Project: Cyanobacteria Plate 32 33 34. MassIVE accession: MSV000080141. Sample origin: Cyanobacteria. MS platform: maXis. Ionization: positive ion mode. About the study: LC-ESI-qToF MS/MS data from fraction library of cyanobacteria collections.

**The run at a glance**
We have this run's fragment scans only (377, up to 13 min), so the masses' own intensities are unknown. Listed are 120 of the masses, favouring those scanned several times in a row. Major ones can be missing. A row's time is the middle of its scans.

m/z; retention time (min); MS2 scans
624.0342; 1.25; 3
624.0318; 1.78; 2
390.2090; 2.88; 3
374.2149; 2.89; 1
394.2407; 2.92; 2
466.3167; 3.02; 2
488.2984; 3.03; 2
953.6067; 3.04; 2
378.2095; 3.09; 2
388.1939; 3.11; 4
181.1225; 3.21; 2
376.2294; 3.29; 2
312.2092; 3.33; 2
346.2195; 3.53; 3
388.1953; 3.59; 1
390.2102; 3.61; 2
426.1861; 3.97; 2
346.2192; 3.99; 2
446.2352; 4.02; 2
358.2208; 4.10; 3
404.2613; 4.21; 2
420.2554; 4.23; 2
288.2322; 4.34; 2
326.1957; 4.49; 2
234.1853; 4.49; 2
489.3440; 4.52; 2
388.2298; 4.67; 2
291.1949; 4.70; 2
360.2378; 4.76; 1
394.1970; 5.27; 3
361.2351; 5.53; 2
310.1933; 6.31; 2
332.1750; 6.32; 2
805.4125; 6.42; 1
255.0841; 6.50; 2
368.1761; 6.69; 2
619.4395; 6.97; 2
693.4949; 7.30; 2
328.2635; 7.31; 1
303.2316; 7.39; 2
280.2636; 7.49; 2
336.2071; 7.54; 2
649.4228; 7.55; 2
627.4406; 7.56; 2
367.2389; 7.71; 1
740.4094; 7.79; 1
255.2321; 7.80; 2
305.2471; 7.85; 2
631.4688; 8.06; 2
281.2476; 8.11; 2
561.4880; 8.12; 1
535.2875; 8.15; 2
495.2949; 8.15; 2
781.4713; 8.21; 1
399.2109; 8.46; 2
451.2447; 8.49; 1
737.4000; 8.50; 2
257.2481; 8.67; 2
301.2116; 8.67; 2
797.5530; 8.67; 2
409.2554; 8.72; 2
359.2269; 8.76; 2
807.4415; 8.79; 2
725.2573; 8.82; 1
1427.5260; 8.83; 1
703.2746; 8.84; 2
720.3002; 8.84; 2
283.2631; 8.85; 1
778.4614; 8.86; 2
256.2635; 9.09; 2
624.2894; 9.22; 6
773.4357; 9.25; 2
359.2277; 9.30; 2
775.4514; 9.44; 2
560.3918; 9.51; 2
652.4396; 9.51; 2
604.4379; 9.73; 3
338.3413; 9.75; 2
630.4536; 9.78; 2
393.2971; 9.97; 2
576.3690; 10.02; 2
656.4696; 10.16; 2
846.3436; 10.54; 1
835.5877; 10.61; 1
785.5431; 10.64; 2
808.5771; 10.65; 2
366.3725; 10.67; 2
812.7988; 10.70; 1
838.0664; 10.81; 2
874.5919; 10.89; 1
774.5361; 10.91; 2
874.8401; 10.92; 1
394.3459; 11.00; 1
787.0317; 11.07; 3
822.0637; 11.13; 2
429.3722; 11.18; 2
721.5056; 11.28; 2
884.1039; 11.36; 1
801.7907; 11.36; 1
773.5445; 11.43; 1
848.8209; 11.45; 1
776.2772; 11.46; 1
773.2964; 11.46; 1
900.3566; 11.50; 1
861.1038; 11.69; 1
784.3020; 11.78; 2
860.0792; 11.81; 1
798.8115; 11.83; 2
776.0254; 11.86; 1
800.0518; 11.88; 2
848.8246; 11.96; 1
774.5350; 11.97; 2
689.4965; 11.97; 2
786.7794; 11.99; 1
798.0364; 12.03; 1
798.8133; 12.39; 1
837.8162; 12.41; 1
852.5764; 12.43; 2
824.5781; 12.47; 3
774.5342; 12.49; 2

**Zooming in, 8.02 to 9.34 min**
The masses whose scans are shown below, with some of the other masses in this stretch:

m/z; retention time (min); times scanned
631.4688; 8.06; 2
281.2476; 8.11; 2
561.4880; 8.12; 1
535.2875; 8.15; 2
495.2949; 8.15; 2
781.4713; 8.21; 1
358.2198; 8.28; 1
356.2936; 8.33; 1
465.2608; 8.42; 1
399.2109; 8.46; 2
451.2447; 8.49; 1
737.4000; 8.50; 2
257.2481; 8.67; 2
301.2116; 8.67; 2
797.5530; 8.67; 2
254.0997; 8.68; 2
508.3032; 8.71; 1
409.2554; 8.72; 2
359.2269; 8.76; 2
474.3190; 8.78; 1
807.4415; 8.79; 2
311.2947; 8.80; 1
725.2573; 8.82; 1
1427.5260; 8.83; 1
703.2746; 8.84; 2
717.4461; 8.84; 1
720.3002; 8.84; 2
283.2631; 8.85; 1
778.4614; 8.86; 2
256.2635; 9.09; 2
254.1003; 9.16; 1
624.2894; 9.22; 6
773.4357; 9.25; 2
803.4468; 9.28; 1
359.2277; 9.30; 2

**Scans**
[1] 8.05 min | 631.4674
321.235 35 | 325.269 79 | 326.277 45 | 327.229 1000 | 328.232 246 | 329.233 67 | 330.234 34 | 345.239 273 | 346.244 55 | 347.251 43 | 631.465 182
Best ion formula, uncertain: C40H64NaO4+. Estimated probability 0.72.
Peaks: 327.229 = C20H32NaO2+; 345.239 = C20H34NaO3+; 631.465 = precursor

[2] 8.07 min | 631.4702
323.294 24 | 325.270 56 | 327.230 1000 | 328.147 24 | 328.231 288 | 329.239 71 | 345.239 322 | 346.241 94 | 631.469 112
Best ion formula, uncertain: C40H64NaO4+. Estimated probability 0.72.
Peaks: 325.270 = C18H38NaO3+; 345.239 = C20H34NaO3+; 631.469 = precursor

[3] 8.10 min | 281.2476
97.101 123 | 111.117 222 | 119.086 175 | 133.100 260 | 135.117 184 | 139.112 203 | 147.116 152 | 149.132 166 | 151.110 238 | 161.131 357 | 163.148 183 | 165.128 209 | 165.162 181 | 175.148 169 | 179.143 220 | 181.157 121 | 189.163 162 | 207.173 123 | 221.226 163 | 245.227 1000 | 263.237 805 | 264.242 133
Ion C18H33O2+, likely [M+H]+ of C18H32O2; structure open. Estimated probability 0.78.
Peaks: 97.101 = C7H13+; 111.117 = C8H15+; 119.086 = C9H11+; 133.100 = C10H13+; 135.117 = C10H15+; 139.112 = C9H15O+; 147.116 = C11H15+; 149.132 = C11H17+; 163.148 = C12H19+; 165.128 = C11H17O+; 179.143 = C12H19O+; 221.226 = C16H29+; 245.227 = C18H29+; 263.237 = C18H31O+

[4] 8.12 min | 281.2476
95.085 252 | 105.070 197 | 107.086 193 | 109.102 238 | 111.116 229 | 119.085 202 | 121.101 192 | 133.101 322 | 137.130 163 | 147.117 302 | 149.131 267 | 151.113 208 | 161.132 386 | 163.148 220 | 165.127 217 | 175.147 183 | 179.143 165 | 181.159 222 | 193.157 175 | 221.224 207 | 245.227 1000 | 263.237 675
Ion formula C18H33O2+; adduct and structure open. Estimated probability 1.00.
Peaks: 95.085 = C7H11+; 105.070 = C8H9+; 107.086 = C8H11+; 109.102 = C8H13+; 111.116 = C8H15+; 119.085 = C9H11+; 121.101 = C9H13+; 133.101 = C10H13+; 147.117 = C11H15+; 149.131 = C11H17+; 151.113 = C10H15O+; 163.148 = C12H19+; 165.127 = C11H17O+; 179.143 = C12H19O+; 181.159 = C12H21O+; 245.227 = C18H29+; 263.237 = C18H31O+

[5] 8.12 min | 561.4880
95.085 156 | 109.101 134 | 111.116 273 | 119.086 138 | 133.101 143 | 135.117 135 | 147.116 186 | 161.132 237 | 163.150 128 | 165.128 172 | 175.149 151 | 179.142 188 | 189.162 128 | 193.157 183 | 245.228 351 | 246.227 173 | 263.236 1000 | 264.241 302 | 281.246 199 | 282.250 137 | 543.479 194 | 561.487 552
Appears at about the same time as scan 3, and together they fit one molecule, C18H32O2, as [M+H]+ there and [2M+H]+ here. That would make the ion C36H65O4+.
Peaks: 95.085 = C7H11+; 109.101 = C8H13+; 111.116 = C8H15+; 119.086 = C9H11+; 133.101 = C10H13+; 135.117 = C10H15+; 147.116 = C11H15+; 161.132 = C12H17+; 165.128 = C11H17O+; 179.142 = C12H19O+; 245.228 = C18H29+; 263.236 = C18H31O+; 281.246 = C18H33O2+; 543.479 = C36H63O3+; 561.487 = precursor

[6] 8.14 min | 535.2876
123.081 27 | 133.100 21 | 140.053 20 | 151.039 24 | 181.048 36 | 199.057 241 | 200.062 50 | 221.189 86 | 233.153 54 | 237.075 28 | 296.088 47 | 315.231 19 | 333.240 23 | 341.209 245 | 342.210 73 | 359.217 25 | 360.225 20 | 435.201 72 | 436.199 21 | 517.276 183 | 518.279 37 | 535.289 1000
Ion C27H44NaO9+, likely [M+Na]+ of C27H44O9; structure open. Estimated probability 0.91.
Peaks: 123.081 = C8H11O+; 133.100 = C10H13+; 151.039 = C8H7O3+; 181.048 = C7H10NaO4+; 199.057 = C7H12NaO5+; 221.189 = C15H25O+; 233.153 = C15H21O2+; 341.209 = C20H30NaO3+; 359.217 = C20H32NaO4+; 435.201 = C21H32NaO8+; 517.276 = C27H42NaO8+; 535.289 = precursor

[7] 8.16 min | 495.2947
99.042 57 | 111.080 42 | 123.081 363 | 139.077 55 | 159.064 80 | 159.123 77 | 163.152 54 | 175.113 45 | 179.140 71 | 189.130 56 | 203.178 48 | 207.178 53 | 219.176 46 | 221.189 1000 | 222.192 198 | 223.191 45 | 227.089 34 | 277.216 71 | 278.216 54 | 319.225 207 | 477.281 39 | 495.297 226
Small ions: 159.123 C6H15N4O+, 123.081 C8H11O+.

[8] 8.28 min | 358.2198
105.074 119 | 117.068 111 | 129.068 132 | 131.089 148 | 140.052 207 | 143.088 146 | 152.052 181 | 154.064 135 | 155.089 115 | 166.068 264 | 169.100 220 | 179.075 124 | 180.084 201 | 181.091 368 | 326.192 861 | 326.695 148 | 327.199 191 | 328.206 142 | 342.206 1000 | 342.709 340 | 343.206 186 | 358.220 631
Losses from the precursor: CH4O to 326.192.

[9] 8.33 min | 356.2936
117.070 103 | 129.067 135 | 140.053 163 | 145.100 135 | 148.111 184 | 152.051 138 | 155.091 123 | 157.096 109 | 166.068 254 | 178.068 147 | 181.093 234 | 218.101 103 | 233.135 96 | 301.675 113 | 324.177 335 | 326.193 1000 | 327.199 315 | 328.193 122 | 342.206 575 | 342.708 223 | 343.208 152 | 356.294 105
Small ions: 117.070 C9H9+.

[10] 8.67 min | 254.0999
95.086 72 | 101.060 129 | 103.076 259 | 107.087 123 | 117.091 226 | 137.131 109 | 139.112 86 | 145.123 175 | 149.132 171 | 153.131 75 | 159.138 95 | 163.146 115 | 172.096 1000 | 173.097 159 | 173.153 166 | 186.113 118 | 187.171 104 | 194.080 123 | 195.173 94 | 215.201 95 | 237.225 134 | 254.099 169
Ion C10H17NNaO5+, likely [M+Na]+ of C10H17NO5; structure open. This scan alone may not settle the call. Estimated probability 0.82.
Peaks: 95.086 = C7H11+; 101.060 = C5H9O2+; 103.076 = C5H11O2+; 117.091 = C6H13O2+; 139.112 = C9H15O+; 172.096 = C8H14NO3+; 186.113 = C9H16NO3+; 194.080 = C10H12NO3+; 254.099 = precursor
Structure candidates for C10H17NO5 [M+Na]+, most likely first: 2-[acetyl(2-acetyloxyethyl)amino]ethyl acetate, CC(=O)OCCN(CCOC(C)=O)C(C)=O 0.34; (2-acetamido-3-acetyloxybutyl) acetate, CC(=O)NC(COC(C)=O)C(C)OC(C)=O 0.03; other 0.63

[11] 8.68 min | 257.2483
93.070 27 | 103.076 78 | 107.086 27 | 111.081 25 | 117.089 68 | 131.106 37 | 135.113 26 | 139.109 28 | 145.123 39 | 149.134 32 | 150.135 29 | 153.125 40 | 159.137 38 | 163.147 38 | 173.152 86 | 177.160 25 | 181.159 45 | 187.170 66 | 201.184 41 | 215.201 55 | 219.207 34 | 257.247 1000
Ion formula C16H33O2+; adduct and structure open. This scan alone may not settle the call.

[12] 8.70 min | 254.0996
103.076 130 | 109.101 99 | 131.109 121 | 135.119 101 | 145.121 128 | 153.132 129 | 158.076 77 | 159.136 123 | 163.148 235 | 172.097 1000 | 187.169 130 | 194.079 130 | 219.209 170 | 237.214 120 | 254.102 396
Ion C10H17NNaO5+, likely [M+Na]+ of C10H17NO5; structure open. This scan alone may not settle the call. Estimated probability 0.83.
Peaks: 103.076 = C5H11O2+; 109.101 = C8H13+; 145.121 = C8H17O2+; 172.097 = C8H14NO3+; 194.079 = C8H13NNaO3+; 254.102 = precursor
Structure candidates for C10H17NO5 [M+Na]+, most likely first: 2-[acetyl(2-acetyloxyethyl)amino]ethyl acetate, CC(=O)OCCN(CCOC(C)=O)C(C)=O 0.34; (2-acetamido-3-acetyloxybutyl) acetate, CC(=O)NC(COC(C)=O)C(C)OC(C)=O 0.03; other 0.63

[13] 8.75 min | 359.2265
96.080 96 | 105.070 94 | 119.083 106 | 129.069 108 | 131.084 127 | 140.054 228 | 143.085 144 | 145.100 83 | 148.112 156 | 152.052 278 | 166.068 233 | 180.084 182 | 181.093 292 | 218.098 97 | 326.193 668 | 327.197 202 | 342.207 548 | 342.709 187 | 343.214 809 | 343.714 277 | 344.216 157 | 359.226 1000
Small ions: 148.112 C10H14N+, 143.085 C11H11+, 105.070 C8H9+, 96.080 C6H10N+.

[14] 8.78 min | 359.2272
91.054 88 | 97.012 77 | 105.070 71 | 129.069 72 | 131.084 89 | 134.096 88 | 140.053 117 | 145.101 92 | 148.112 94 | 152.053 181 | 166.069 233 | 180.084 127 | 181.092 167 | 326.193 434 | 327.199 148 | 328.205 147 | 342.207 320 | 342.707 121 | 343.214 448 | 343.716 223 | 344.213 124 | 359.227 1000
Small ions: 148.112 C10H14N+, 145.101 C11H13+, 134.096 C9H12N+, 105.070 C8H9+, 91.054 C7H7+.

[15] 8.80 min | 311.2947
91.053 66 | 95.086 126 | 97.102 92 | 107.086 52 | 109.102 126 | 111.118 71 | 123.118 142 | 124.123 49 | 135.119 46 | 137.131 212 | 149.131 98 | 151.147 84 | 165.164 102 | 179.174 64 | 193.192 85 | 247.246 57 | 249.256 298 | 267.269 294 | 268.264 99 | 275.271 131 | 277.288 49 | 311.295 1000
Ion formula C20H39O2+; adduct and structure open. This scan alone may not settle the call.

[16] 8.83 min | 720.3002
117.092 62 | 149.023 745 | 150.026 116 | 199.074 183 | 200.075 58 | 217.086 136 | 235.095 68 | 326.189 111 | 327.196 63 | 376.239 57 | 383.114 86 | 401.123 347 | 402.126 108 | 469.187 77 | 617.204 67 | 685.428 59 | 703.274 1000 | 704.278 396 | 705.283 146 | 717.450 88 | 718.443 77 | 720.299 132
Best ion formula, uncertain: C39H46NO12+. Estimated probability 0.69.
Peaks: 117.092 = C6H13O2+; 149.023 = C8H5O3+; 199.074 = C13H11O2+; 217.086 = C13H13O3+; 235.095 = C13H15O4+; 326.189 = C24H24N+; 327.196 = C21H27O3+; 401.123 = C21H21O8+; 469.187 = C26H29O8+; 703.274 = C39H43O12+; 720.299 = precursor

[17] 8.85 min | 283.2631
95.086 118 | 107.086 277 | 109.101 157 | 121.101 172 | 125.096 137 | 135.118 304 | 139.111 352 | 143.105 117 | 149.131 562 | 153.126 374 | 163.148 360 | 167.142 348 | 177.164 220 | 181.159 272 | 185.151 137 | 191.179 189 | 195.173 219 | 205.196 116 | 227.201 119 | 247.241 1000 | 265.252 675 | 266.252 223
Ion formula C18H35O2+; adduct and structure open. Estimated probability 1.00.
Peaks: 95.086 = C7H11+; 107.086 = C8H11+; 109.101 = C8H13+; 121.101 = C9H13+; 125.096 = C8H13O+; 139.111 = C9H15O+; 167.142 = C11H19O+; 181.159 = C12H21O+; 195.173 = C13H23O+; 205.196 = C15H25+; 227.201 = C14H27O2+; 247.241 = C18H31+; 265.252 = C18H33O+

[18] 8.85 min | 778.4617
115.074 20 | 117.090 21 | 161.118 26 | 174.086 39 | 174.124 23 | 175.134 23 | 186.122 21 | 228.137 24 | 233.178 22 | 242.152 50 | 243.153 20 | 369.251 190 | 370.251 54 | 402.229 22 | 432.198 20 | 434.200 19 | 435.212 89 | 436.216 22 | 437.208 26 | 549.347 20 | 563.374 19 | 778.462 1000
Small ions: 174.086 C6H12N3O3+, 161.118 C8H17O3+.

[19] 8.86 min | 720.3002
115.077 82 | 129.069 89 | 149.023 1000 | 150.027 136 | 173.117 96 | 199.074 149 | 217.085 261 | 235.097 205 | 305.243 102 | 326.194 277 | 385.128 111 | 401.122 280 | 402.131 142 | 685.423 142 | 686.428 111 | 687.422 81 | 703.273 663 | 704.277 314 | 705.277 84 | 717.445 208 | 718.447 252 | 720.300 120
Losses from the precursor: NH3 to 703.273. Formula candidates: C34H46N3O14+ 0.09.

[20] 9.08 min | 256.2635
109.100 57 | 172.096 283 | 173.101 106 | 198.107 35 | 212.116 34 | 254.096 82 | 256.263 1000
Best ion formula, uncertain: C16H34NO+.

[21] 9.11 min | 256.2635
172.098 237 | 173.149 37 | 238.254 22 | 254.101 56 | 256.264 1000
Best ion formula, uncertain: C16H34NO+.

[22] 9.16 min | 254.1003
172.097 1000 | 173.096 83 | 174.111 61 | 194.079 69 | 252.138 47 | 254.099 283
Ion C10H17NNaO5+, likely [M+Na]+ of C10H17NO5; structure open. This scan alone may not settle the call. Estimated probability 0.71.
Peaks: 172.097 = C8H14NO3+; 174.111 = C8H16NO3+; 194.079 = C8H13NNaO3+; 254.099 = precursor
Structure candidates for C10H17NO5 [M+Na]+, most likely first: 2-[acetyl(2-acetyloxyethyl)amino]ethyl acetate, CC(=O)OCCN(CCOC(C)=O)C(C)=O 0.35; other 0.65

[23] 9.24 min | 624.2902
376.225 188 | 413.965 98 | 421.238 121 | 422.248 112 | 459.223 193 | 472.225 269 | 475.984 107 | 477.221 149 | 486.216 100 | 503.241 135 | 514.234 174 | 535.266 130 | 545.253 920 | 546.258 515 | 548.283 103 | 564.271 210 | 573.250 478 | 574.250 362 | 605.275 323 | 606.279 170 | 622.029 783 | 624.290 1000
Losses from the precursor: H2O to 606.279, C2H4O2 to 564.271.

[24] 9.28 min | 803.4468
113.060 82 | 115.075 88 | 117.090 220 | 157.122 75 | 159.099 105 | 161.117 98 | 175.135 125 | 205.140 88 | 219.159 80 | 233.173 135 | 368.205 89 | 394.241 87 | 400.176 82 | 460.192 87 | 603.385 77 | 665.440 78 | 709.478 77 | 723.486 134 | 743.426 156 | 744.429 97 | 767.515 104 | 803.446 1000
Losses from the precursor: C2H4O2 to 743.426. Small ions: 113.060 C6H9O2+.

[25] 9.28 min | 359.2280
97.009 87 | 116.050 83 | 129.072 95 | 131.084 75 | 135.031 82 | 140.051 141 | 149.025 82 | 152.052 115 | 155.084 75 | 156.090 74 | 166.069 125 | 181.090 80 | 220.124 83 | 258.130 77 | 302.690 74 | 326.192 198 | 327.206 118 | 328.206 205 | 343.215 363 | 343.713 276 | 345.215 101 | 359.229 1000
Small ions: 116.050 C8H6N+.

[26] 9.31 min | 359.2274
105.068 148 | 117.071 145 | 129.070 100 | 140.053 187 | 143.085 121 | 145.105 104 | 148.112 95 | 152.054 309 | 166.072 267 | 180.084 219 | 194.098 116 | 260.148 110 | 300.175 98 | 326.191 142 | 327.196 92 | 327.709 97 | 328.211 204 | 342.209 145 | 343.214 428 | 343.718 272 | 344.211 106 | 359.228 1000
Small ions: 148.112 C10H14N+, 143.085 C11H11+, 129.070 C10H9+, 117.071 C9H9+.

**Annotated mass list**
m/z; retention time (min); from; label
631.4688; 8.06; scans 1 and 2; tentatively C40H64NaO4+
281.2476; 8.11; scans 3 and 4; probably C18H32O2 [M+H]+
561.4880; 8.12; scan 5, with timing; probably [2M+H]+ of the molecule that gives 281.2476 (C18H32O2)
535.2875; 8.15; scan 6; probably C27H44O9 [M+Na]+
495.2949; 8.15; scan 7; unassigned
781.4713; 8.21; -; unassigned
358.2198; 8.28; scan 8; unassigned
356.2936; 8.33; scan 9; unassigned
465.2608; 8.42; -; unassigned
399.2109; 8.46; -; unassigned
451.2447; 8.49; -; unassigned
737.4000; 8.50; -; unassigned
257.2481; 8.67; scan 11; probably C16H33O2+
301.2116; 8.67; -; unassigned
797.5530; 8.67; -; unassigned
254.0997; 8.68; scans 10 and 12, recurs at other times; probably C10H17NO5 [M+Na]+ (perhaps background, or a peak's tail)
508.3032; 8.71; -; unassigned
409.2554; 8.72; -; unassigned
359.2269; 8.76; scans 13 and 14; unassigned
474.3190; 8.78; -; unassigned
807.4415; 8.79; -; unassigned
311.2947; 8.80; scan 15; probably C20H39O2+
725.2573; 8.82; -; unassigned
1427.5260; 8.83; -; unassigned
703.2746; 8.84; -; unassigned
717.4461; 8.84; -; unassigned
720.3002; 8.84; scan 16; tentatively C39H46NO12+
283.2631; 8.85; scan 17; C18H35O2+
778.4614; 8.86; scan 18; unassigned
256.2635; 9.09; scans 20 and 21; tentatively C16H34NO+
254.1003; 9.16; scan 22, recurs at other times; probably C10H17NO5 [M+Na]+ (perhaps background, or a peak's tail)
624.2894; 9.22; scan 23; unassigned
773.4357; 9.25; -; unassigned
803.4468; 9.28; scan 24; unassigned
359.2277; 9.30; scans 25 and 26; unassigned

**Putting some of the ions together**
- At 8.11 min, 2 masses probably come from one molecule, C18H32O2: 281.2476 [M+H]+ and 561.4880 [2M+H]+.